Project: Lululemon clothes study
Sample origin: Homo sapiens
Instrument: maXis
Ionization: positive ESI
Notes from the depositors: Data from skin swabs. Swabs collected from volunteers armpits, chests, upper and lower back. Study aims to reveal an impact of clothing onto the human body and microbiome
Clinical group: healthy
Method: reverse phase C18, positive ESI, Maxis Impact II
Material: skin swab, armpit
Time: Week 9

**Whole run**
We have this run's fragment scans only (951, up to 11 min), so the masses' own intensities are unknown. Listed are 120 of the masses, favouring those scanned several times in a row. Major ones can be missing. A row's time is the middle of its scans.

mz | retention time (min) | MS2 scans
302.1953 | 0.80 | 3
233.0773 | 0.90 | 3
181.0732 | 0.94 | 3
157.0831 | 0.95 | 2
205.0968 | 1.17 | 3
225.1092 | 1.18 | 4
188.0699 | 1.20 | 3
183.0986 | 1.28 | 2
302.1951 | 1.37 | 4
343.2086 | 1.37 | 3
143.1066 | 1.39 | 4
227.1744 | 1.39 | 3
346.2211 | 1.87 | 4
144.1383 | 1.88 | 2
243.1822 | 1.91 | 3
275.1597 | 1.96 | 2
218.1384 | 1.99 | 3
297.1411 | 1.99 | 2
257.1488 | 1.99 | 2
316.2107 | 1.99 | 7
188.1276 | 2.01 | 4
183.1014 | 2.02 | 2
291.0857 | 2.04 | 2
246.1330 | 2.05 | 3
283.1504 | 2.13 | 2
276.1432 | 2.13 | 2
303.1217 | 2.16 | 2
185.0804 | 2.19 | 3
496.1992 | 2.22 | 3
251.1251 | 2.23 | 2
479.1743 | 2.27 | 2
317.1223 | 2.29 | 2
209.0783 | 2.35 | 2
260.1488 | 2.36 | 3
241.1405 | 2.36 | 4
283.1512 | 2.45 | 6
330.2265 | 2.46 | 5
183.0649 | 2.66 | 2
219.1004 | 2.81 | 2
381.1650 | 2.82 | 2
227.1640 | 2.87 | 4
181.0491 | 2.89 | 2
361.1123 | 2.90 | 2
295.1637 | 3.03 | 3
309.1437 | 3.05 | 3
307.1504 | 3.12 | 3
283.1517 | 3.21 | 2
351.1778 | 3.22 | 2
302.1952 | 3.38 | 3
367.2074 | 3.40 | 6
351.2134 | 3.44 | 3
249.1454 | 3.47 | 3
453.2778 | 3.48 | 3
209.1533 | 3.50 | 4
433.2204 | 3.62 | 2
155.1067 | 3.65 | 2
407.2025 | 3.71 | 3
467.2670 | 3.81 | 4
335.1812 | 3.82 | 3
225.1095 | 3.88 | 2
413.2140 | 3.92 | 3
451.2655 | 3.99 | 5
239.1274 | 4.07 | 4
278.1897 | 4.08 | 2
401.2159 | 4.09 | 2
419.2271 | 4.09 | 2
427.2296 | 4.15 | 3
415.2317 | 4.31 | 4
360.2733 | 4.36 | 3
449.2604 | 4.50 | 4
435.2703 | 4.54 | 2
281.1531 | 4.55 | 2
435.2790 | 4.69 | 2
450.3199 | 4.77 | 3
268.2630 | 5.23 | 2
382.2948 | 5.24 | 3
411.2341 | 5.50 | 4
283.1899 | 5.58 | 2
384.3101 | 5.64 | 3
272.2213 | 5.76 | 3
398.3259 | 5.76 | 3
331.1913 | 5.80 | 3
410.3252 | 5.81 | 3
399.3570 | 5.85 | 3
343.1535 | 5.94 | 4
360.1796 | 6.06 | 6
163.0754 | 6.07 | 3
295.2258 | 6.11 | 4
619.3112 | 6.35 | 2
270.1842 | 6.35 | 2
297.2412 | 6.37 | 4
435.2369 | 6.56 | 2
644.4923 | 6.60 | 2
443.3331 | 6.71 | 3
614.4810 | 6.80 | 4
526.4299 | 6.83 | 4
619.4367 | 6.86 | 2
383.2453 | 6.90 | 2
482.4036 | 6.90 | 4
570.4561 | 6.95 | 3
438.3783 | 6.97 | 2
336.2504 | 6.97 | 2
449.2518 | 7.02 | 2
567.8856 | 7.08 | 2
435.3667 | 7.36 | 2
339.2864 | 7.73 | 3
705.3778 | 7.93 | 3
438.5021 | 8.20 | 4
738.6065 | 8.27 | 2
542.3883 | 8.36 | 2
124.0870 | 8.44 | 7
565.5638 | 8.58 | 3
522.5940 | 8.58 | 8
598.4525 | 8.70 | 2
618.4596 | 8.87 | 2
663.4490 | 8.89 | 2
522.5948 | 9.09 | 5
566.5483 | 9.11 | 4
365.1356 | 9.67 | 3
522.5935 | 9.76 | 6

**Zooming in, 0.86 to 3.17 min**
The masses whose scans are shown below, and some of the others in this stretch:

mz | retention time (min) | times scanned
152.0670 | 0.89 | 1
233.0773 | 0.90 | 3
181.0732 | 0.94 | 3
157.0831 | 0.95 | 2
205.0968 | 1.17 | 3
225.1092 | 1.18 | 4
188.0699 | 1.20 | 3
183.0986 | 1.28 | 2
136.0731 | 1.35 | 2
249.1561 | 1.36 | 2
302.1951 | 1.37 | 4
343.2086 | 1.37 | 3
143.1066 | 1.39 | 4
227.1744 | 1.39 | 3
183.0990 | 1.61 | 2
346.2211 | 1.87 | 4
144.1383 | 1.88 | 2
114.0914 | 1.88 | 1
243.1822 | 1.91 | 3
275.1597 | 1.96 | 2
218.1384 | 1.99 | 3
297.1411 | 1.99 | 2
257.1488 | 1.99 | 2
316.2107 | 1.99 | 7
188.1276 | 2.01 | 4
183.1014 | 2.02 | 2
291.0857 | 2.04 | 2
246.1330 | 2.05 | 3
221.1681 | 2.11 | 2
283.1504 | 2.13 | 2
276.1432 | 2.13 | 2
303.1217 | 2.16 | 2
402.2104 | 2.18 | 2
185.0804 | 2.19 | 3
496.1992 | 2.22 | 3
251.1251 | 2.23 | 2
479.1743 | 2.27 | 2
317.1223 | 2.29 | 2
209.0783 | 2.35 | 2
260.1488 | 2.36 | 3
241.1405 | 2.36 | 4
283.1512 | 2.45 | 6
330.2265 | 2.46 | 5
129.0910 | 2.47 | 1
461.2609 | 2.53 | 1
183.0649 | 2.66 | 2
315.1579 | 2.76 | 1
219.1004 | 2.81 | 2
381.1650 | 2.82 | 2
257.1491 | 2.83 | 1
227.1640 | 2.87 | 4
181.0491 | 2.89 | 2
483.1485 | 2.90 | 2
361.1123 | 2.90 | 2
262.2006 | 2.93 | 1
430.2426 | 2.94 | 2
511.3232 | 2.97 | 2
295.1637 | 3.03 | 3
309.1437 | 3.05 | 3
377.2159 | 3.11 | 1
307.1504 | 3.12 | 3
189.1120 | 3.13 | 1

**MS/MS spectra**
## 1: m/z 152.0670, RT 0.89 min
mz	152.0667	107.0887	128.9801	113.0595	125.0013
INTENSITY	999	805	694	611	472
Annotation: Tentative composition C6H11NNaO2+. This ion alone may not settle the call. Much of the strong signal is not assigned to this ion.

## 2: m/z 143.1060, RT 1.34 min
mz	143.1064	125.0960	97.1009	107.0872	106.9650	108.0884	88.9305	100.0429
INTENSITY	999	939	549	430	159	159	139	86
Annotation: The ion is C8H15O2+.
Peak assignments:
  97.1009: C7H13+ (CH2O2 lost)
  107.0872: C8H11+ (2 H2O lost)
  125.0960: C8H13O+ (H2O lost)
  143.1064: precursor

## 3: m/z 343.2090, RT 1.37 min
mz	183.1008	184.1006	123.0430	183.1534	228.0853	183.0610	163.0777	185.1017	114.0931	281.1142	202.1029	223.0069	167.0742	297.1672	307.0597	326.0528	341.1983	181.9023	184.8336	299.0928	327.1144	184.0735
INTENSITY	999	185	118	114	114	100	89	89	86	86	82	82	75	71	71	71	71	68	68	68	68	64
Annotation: The ion is C16H32NaO6+. A better scan would help confirm this.
Peak assignments:
  183.0610: C7H12NaO4+ (C9H20O2 lost)
  297.1672: C14H26NaO5+ (C2H6O lost)

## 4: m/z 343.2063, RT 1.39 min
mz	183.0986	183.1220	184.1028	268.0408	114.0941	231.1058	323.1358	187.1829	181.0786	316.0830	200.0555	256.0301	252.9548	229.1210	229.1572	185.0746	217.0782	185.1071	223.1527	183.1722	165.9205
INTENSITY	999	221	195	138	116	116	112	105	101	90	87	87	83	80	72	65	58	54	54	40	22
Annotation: The ion is C16H32NaO6+. A better scan would help confirm this. Much of the strong signal is not assigned to this ion.

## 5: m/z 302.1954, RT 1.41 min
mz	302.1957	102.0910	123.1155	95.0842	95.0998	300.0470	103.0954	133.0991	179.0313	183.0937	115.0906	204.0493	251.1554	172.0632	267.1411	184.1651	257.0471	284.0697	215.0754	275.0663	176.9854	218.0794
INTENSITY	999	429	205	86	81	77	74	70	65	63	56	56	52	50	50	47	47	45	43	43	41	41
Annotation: Tentative composition C15H28NO5+.

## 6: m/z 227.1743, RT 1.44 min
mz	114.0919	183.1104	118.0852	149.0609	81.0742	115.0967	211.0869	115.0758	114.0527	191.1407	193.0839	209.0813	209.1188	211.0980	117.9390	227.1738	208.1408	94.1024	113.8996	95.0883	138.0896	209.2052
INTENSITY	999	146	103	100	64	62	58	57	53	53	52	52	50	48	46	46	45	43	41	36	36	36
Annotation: The ion is C12H23N2O2+. A better scan would help confirm this.
Peak assignments:
  114.0919: C6H12NO+ (C6H11NO lost)
  115.0758: C6H11O2+ (C6H12N2 lost)
  118.0852: C5H12NO2+ (C7H11N lost)
  227.1738: precursor

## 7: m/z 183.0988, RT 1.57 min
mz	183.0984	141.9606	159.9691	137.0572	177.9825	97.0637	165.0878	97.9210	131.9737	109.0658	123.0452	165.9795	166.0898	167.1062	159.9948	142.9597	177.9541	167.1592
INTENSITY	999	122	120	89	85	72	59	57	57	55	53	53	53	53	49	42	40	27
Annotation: Tentative composition C8H16NaO3+. A better scan would help confirm this.

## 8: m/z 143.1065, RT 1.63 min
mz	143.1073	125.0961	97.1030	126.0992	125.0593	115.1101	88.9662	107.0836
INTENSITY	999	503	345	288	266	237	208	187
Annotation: Ion C8H15O2+, likely [M+H]+ of C8H14O2; structure open.
Peak assignments:
  97.1030: C7H13+ (CH2O2 lost)
  115.1101: C7H15O+ (CO lost)
  125.0961: C8H13O+ (H2O lost)
  143.1073: precursor
Candidates for C8H14O2 [M+H]+, with the chance of each:
  CCCC1CCCC(=O)O1, p=26%
  gamma-Octanolactone, CCCCC1CCC(=O)O1, p=10%
  hex-2-enyl acetate, CCCC=CCOC(C)=O, p=6%
  Octane-2,3-dione, CCCCCC(=O)C(C)=O, p=6%
  not listed, p=52%

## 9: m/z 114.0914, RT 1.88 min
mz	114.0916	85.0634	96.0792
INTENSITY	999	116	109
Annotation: Ion C6H12NO+, likely [M+H]+ of C6H11NO; structure open.
Peak assignments:
  85.0634: C5H9O+ (CH3N lost)
  96.0792: C6H10N+ (H2O lost)
  114.0916: precursor

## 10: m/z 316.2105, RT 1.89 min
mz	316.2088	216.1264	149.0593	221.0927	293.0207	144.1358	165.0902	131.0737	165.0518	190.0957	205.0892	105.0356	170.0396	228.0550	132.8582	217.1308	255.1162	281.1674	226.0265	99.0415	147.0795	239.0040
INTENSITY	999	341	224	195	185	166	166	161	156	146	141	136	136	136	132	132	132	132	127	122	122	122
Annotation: Tentative composition C16H30NO5+. A better scan would help confirm this. Much of the strong signal is not assigned to this ion.

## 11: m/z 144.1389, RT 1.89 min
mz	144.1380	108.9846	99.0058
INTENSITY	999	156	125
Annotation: Tentative composition C8H18NO+. A better scan would help confirm this.

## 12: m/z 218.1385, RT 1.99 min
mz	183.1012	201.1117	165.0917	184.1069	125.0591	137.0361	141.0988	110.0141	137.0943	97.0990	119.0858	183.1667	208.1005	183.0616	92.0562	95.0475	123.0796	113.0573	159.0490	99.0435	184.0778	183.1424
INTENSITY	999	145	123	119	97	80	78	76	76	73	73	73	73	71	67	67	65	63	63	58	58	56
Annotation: The ion is C10H20NO4+.
Peak assignments:
  95.0475: C6H7O+
  99.0435: C5H7O2+ (C5H13NO2 lost)
  119.0858: C9H11+
  123.0796: C8H11O+
  125.0591: C7H9O2+
  137.0943: C9H13O+
  165.0917: C10H13O2+ (2 H2O + NH3 lost)
  183.1012: C10H15O3+ (H2O + NH3 lost)
  201.1117: C10H17O4+ (NH3 lost)

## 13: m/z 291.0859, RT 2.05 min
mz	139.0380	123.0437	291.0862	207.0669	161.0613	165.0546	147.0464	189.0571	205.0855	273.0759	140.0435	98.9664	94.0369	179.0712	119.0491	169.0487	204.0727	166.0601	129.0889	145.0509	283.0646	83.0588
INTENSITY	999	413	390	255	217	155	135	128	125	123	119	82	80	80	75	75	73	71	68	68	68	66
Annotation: C15H14O6, [M+H]+: epicatechin or an isomer (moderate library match). Oc1cc(O)c2c(c1)OC(c1ccc(O)c(O)c1)C(O)C2 Could also be 3`,4,4`,5,7-Pentahydroxyflavan (Oc1cc(O)c2c(c1)OC(c1ccc(O)c(O)c1)CC2O).
Peak assignments:
  119.0491: C8H7O+ (C7H8O5 lost)
  123.0437: C7H7O2+ (C8H8O4 lost)
  139.0380: C7H7O3+ (C8H8O3 lost)
  161.0613: C10H9O2+ (C5H6O4 lost)
  165.0546: C9H9O3+ (C6H6O3 lost)
  169.0487: C8H9O4+ (C7H6O2 lost)
  179.0712: C10H11O3+ (C5H4O3 lost)
  207.0669: C11H11O4+ (C4H4O2 lost)
  291.0862: precursor

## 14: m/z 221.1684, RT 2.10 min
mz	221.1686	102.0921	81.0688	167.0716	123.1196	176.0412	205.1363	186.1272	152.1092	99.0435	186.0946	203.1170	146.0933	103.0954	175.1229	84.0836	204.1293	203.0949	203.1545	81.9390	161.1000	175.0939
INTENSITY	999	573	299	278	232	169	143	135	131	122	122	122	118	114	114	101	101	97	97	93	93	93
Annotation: No formula scored well. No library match.

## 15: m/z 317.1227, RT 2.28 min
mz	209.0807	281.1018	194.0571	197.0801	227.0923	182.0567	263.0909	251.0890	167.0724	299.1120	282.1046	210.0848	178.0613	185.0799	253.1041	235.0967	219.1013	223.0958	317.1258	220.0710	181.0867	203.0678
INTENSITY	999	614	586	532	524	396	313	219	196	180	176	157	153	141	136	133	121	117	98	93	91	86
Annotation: The ion is C14H21O8+. Possibly formed in the source.
Peak assignments:
  181.0867: C10H13O3+ (C4H8O5 lost)
  185.0799: C9H13O4+ (C5H8O4 lost)
  197.0801: C10H13O4+ (C4H8O4 lost)
  209.0807: C11H13O4+ (C3H8O4 lost)
  219.1013: C13H15O3+
  223.0958: C12H15O4+ (C2H6O4 lost)
  227.0923: C11H15O5+ (C3H6O3 lost)
  235.0967: C13H15O4+
  251.0890: C13H15O5+
  263.0909: C14H15O5+ (3 H2O lost)
  281.1018: C14H17O6+ (2 H2O lost)
  299.1120: C14H19O7+ (H2O lost)
  317.1258: precursor

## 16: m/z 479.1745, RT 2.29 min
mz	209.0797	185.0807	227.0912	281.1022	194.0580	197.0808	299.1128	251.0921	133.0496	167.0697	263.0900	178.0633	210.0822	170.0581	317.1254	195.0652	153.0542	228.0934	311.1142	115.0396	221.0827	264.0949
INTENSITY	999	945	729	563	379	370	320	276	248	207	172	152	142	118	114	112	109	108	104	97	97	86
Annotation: [M+H]+ of C20H30O13. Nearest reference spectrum Kelampayoside A, C(OC1OCC(O)(CO)C1O)C1OC(Oc2cc(OC)c(OC)c(OC)c2)C(O)C(O)C1O; the fit is partial, so an isomer is as likely. The spectrum does not separate it from 2-[(3,4,5-trihydroxyoxan-2-yl)oxymethyl]-6-(3,4,5-trimethoxyphenoxy)oxane-3,4,5-triol (COc1cc(OC2OC(COC3OCC(O)C(O)C3O)C(O)C(O)C2O)cc(OC)c1OC).
Peak assignments:
  115.0396: C5H7O3+
  133.0496: C5H9O4+
  153.0542: C8H9O3+
  167.0697: C9H11O3+
  185.0807: C9H13O4+
  195.0652: C10H11O4+
  197.0808: C10H13O4+
  209.0797: C11H13O4+
  221.0827: C12H13O4+
  227.0912: C11H15O5+
  251.0921: C13H15O5+
  263.0900: C14H15O5+
  281.1022: C14H17O6+ (C6H14O7 lost)
  299.1128: C14H19O7+ (C6H12O6 lost)
  311.1142: C15H19O7+ (C5H12O6 lost)

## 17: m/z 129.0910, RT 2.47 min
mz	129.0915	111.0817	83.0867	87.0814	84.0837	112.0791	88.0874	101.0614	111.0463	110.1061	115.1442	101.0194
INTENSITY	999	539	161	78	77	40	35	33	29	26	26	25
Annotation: The ion is C7H13O2+.
Peak assignments:
  83.0867: C6H11+ (CH2O2 lost)
  87.0814: C5H11O+ (C2H2O lost)
  101.0614: C5H9O2+ (C2H4 lost)
  111.0817: C7H11O+ (H2O lost)
  129.0915: precursor

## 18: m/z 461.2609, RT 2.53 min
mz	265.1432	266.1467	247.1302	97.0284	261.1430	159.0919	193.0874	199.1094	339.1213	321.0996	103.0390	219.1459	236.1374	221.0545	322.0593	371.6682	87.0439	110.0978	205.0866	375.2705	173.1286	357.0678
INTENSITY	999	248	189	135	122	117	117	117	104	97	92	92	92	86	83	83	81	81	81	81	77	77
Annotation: Small ions: 110.0978 C7H12N+, 87.0439 C4H7O2+. No formula scored well. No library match.

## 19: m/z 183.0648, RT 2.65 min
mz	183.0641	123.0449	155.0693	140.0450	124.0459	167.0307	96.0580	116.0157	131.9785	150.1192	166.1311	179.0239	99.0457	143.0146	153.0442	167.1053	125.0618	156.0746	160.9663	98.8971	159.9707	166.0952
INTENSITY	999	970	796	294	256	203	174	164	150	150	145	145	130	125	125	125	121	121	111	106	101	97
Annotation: Ion C9H11O4+, likely [M+H]+ of C9H10O4; structure open.
Peak assignments:
  99.0457: C5H7O2+ (C4H4O2 lost)
  123.0449: C7H7O2+ (C2H4O2 lost)
  155.0693: C8H11O3+ (CO lost)
  183.0641: precursor
Candidates for C9H10O4 [M+H]+, with the chance of each:
  Syringaldehyde, COc1cc(C=O)cc(OC)c1O, p=24%
  1,6-dioxaspiro[4.4]nona-2,8-dien-4-yl acetate, CC(=O)OC1C=COC12C=CCO2, p=8%
  COC1=C(OC)C2OC2(C=O)C=C1, p=6%
  not listed, p=62%

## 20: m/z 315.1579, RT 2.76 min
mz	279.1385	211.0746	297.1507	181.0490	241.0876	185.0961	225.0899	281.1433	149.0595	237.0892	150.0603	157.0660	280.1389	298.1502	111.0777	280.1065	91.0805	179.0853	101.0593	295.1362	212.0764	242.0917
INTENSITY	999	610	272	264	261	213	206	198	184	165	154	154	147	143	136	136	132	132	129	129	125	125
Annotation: The ion is C19H23O4+.
Peak assignments:
  101.0593: C5H9O2+
  149.0595: C9H9O2+ (C10H14O2 lost)
  157.0660: C11H9O+ (C8H14O3 lost)
  179.0853: C14H11+ (C5H12O4 lost)
  181.0490: C9H9O4+ (C10H14 lost)
  185.0961: C13H13O+ (C6H10O3 lost)
  211.0746: C14H11O2+ (C5H12O2 lost)
  225.0899: C15H13O2+ (C4H10O2 lost)
  237.0892: C16H13O2+
  241.0876: C15H13O3+ (C4H10O lost)
  279.1385: C19H19O2+ (2 H2O lost)
  297.1507: C19H21O3+ (H2O lost)

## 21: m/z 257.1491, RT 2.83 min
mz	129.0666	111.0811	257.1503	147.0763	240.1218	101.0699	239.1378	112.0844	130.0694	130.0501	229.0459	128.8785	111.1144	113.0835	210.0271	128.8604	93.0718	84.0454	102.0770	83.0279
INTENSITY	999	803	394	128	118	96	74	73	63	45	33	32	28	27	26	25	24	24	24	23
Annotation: Ion C12H21N2O4+, likely [M+H]+ of C12H20N2O4; structure open.
Peak assignments:
  101.0699: C4H9N2O+ (C8H12O3 lost)
  111.0811: C7H11O+ (C5H10N2O3 lost)
  129.0666: C5H9N2O2+ (C7H12O2 lost)
  130.0501: C5H8NO3+ (C7H13NO lost)
  147.0763: C5H11N2O3+ (C7H10O lost)
  239.1378: C12H19N2O3+ (H2O lost)
  240.1218: C12H18NO4+ (NH3 lost)
  257.1503: precursor

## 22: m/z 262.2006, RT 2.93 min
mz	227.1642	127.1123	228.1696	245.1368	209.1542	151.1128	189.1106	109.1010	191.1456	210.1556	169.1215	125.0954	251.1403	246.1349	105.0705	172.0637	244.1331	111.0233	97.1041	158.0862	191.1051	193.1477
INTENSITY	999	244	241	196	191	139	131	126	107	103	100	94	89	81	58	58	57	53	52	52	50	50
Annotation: Ion C13H28NO4+, likely [M+NH4]+ of C13H24O4; structure open.
Peak assignments:
  105.0705: C8H9+
  109.1010: C8H13+
  125.0954: C8H13O+
  127.1123: C8H15O+ (C5H13NO3 lost)
  151.1128: C10H15O+
  169.1215: C10H17O2+
  189.1106: C9H17O4+ (C4H11N lost)
  209.1542: C13H21O2+ (2 H2O + NH3 lost)
  227.1642: C13H23O3+ (H2O + NH3 lost)

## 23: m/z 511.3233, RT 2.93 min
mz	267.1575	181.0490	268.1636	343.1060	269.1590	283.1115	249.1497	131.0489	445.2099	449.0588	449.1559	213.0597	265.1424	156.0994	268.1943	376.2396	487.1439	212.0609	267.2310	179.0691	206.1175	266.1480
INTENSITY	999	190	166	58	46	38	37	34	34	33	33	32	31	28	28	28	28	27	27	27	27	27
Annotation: Elutes with scan 22, and the two masses fit one molecule, C13H24O4, as [M+NH4]+ there and [2M+Na]+ here. That would make the ion C26H48NaO8+.
Peak assignments:
  269.1590: C11H25O7+

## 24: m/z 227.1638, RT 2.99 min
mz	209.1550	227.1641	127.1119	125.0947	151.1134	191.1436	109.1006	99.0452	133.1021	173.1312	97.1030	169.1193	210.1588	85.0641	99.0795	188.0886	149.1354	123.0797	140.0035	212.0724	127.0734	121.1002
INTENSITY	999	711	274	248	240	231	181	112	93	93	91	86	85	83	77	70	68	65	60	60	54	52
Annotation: Elutes with scan 22, and the two masses fit one molecule, C13H24O4, as [M+NH4]+ there and [M+H-H2O]+ here. So this ion is probably C13H23O3+.
Peak assignments:
  85.0641: C5H9O+ (C8H14O2 lost)
  97.1030: C7H13+ (C6H10O3 lost)
  99.0452: C5H7O2+ (C8H16O lost)
  99.0795: C6H11O+ (C7H12O2 lost)
  109.1006: C8H13+ (C5H10O3 lost)
  121.1002: C9H13+ (C4H10O3 lost)
  123.0797: C8H11O+ (C5H12O2 lost)
  125.0947: C8H13O+ (C5H10O2 lost)
  127.1119: C8H15O+ (C5H8O2 lost)
  133.1021: C10H13+
  151.1134: C10H15O+ (C3H8O2 lost)
  173.1312: C13H17+ (3 H2O lost)
  191.1436: C13H19O+ (2 H2O lost)
  209.1550: C13H21O2+ (H2O lost)
  227.1641: precursor

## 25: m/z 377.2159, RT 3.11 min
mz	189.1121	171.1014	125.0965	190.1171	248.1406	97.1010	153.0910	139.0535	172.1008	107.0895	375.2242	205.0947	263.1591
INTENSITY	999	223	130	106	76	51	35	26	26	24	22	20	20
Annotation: The ion is C18H33O8+.
Peak assignments:
  97.1010: C7H13+
  125.0965: C8H13O+
  171.1014: C9H15O3+
  189.1121: C9H17O4+ (C9H16O4 lost)

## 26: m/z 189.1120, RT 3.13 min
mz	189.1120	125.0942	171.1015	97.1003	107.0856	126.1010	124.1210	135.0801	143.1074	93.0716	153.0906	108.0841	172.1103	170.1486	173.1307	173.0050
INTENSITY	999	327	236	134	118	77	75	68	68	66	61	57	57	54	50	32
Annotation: [M+H]+ of C9H16O4; best candidate, uncertain: Azelaic acid, O=C(O)CCCCCCCC(=O)O.
Peak assignments:
  93.0716: C7H9+
  97.1003: C7H13+ (C2H4O4 lost)
  107.0856: C8H11+
  135.0801: C9H11O+ (3 H2O lost)
  143.1074: C8H15O2+ (CH2O2 lost)
  153.0906: C9H13O2+ (2 H2O lost)
  171.1015: C9H15O3+ (H2O lost)
  189.1120: precursor
Candidates for C9H16O4 [M+H]+, with the chance of each:
  Azelaic acid, O=C(O)CCCCCCCC(=O)O, p=69%
  not listed, p=31%

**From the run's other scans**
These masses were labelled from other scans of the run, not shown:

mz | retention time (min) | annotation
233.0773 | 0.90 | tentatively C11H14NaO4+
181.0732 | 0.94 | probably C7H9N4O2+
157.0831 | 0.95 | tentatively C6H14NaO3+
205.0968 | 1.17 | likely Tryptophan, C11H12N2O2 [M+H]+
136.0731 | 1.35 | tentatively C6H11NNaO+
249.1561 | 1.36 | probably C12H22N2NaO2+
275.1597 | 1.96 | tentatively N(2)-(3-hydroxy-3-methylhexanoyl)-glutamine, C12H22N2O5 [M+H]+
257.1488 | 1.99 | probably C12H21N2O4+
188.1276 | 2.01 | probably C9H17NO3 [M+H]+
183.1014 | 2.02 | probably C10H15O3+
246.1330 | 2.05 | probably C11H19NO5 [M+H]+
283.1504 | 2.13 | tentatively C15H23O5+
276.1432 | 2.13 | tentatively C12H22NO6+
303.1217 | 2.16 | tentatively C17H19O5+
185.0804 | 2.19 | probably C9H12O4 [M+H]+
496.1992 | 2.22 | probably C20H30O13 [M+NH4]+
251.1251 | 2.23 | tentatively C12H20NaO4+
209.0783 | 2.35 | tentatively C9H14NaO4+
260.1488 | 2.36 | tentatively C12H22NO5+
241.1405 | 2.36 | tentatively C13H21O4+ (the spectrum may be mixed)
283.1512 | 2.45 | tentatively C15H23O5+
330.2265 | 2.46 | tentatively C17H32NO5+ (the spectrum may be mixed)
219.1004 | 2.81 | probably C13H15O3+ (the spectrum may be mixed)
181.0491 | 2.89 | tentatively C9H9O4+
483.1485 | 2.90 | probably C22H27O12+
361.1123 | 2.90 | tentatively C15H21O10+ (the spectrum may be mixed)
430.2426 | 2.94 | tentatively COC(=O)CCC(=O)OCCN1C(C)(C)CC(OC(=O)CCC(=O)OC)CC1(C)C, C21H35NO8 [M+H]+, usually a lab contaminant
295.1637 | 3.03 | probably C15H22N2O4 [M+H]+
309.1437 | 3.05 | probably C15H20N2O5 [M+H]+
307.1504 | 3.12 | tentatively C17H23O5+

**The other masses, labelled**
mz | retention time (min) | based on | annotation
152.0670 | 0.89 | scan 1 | tentatively C6H11NNaO2+ (the spectrum may be mixed)
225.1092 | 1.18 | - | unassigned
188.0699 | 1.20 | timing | probably [M+H-NH3]+ of the molecule that gives 205.0968 (likely Tryptophan)
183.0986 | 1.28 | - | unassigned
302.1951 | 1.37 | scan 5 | tentatively C15H28NO5+
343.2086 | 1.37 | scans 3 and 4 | probably C16H32NaO6+
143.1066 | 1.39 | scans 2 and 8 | probably C8H14O2 [M+H]+
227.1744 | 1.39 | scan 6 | probably C12H23N2O2+
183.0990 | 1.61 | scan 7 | tentatively C8H16NaO3+
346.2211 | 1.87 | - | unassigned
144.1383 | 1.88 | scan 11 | tentatively C8H18NO+
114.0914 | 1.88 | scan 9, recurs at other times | probably C6H11NO [M+H]+ (perhaps background, or a peak's tail)
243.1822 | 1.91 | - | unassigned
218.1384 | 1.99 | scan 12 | C10H20NO4+
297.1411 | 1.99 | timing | probably [M+Na]+ of the molecule that gives 275.1597 (tentatively N(2)-(3-hydroxy-3-methylhexanoyl)-glutamine)
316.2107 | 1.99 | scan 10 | tentatively C16H30NO5+ (the spectrum may be mixed)
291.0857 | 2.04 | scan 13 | tentatively epicatechin or an isomer, C15H14O6 [M+H]+
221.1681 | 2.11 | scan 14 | unassigned
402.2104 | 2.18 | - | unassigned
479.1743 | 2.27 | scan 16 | tentatively Kelampayoside A or an isomer, C20H30O13 [M+H]+
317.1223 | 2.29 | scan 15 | C14H21O8+
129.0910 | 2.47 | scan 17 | C7H13O2+
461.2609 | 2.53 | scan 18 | unassigned
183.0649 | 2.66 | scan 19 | probably C9H10O4 [M+H]+
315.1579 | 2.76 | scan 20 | C19H23O4+
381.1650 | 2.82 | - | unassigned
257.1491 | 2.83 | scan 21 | probably C12H20N2O4 [M+H]+
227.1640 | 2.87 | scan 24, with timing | probably [M+H-H2O]+ of the molecule that gives 262.2006 (C13H24O4)
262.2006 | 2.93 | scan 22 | probably C13H24O4 [M+NH4]+
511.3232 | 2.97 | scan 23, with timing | probably [2M+Na]+ of the molecule that gives 262.2006 (C13H24O4)
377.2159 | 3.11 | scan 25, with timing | probably [2M+H]+ of the molecule that gives 189.1120 (tentatively Azelaic acid)
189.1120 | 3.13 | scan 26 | tentatively Azelaic acid, C9H16O4 [M+H]+

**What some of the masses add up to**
- At 1.17 min, 2 masses probably come from one molecule, likely Tryptophan (C11H12N2O2): 205.0968 [M+H]+ and 188.0699 [M+H-NH3]+.
- At 1.96 min, 2 masses probably come from one molecule, tentatively N(2)-(3-hydroxy-3-methylhexanoyl)-glutamine (C12H22N2O5): 275.1597 [M+H]+ and 297.1411 [M+Na]+.
- At 2.93 min, 3 masses probably come from one molecule, C13H24O4: 262.2006 [M+NH4]+, 227.1640 [M+H-H2O]+ and 511.3232 [2M+Na]+.
- At 3.13 min, 2 masses probably come from one molecule, tentatively Azelaic acid (C9H16O4): 189.1120 [M+H]+ and 377.2159 [2M+H]+.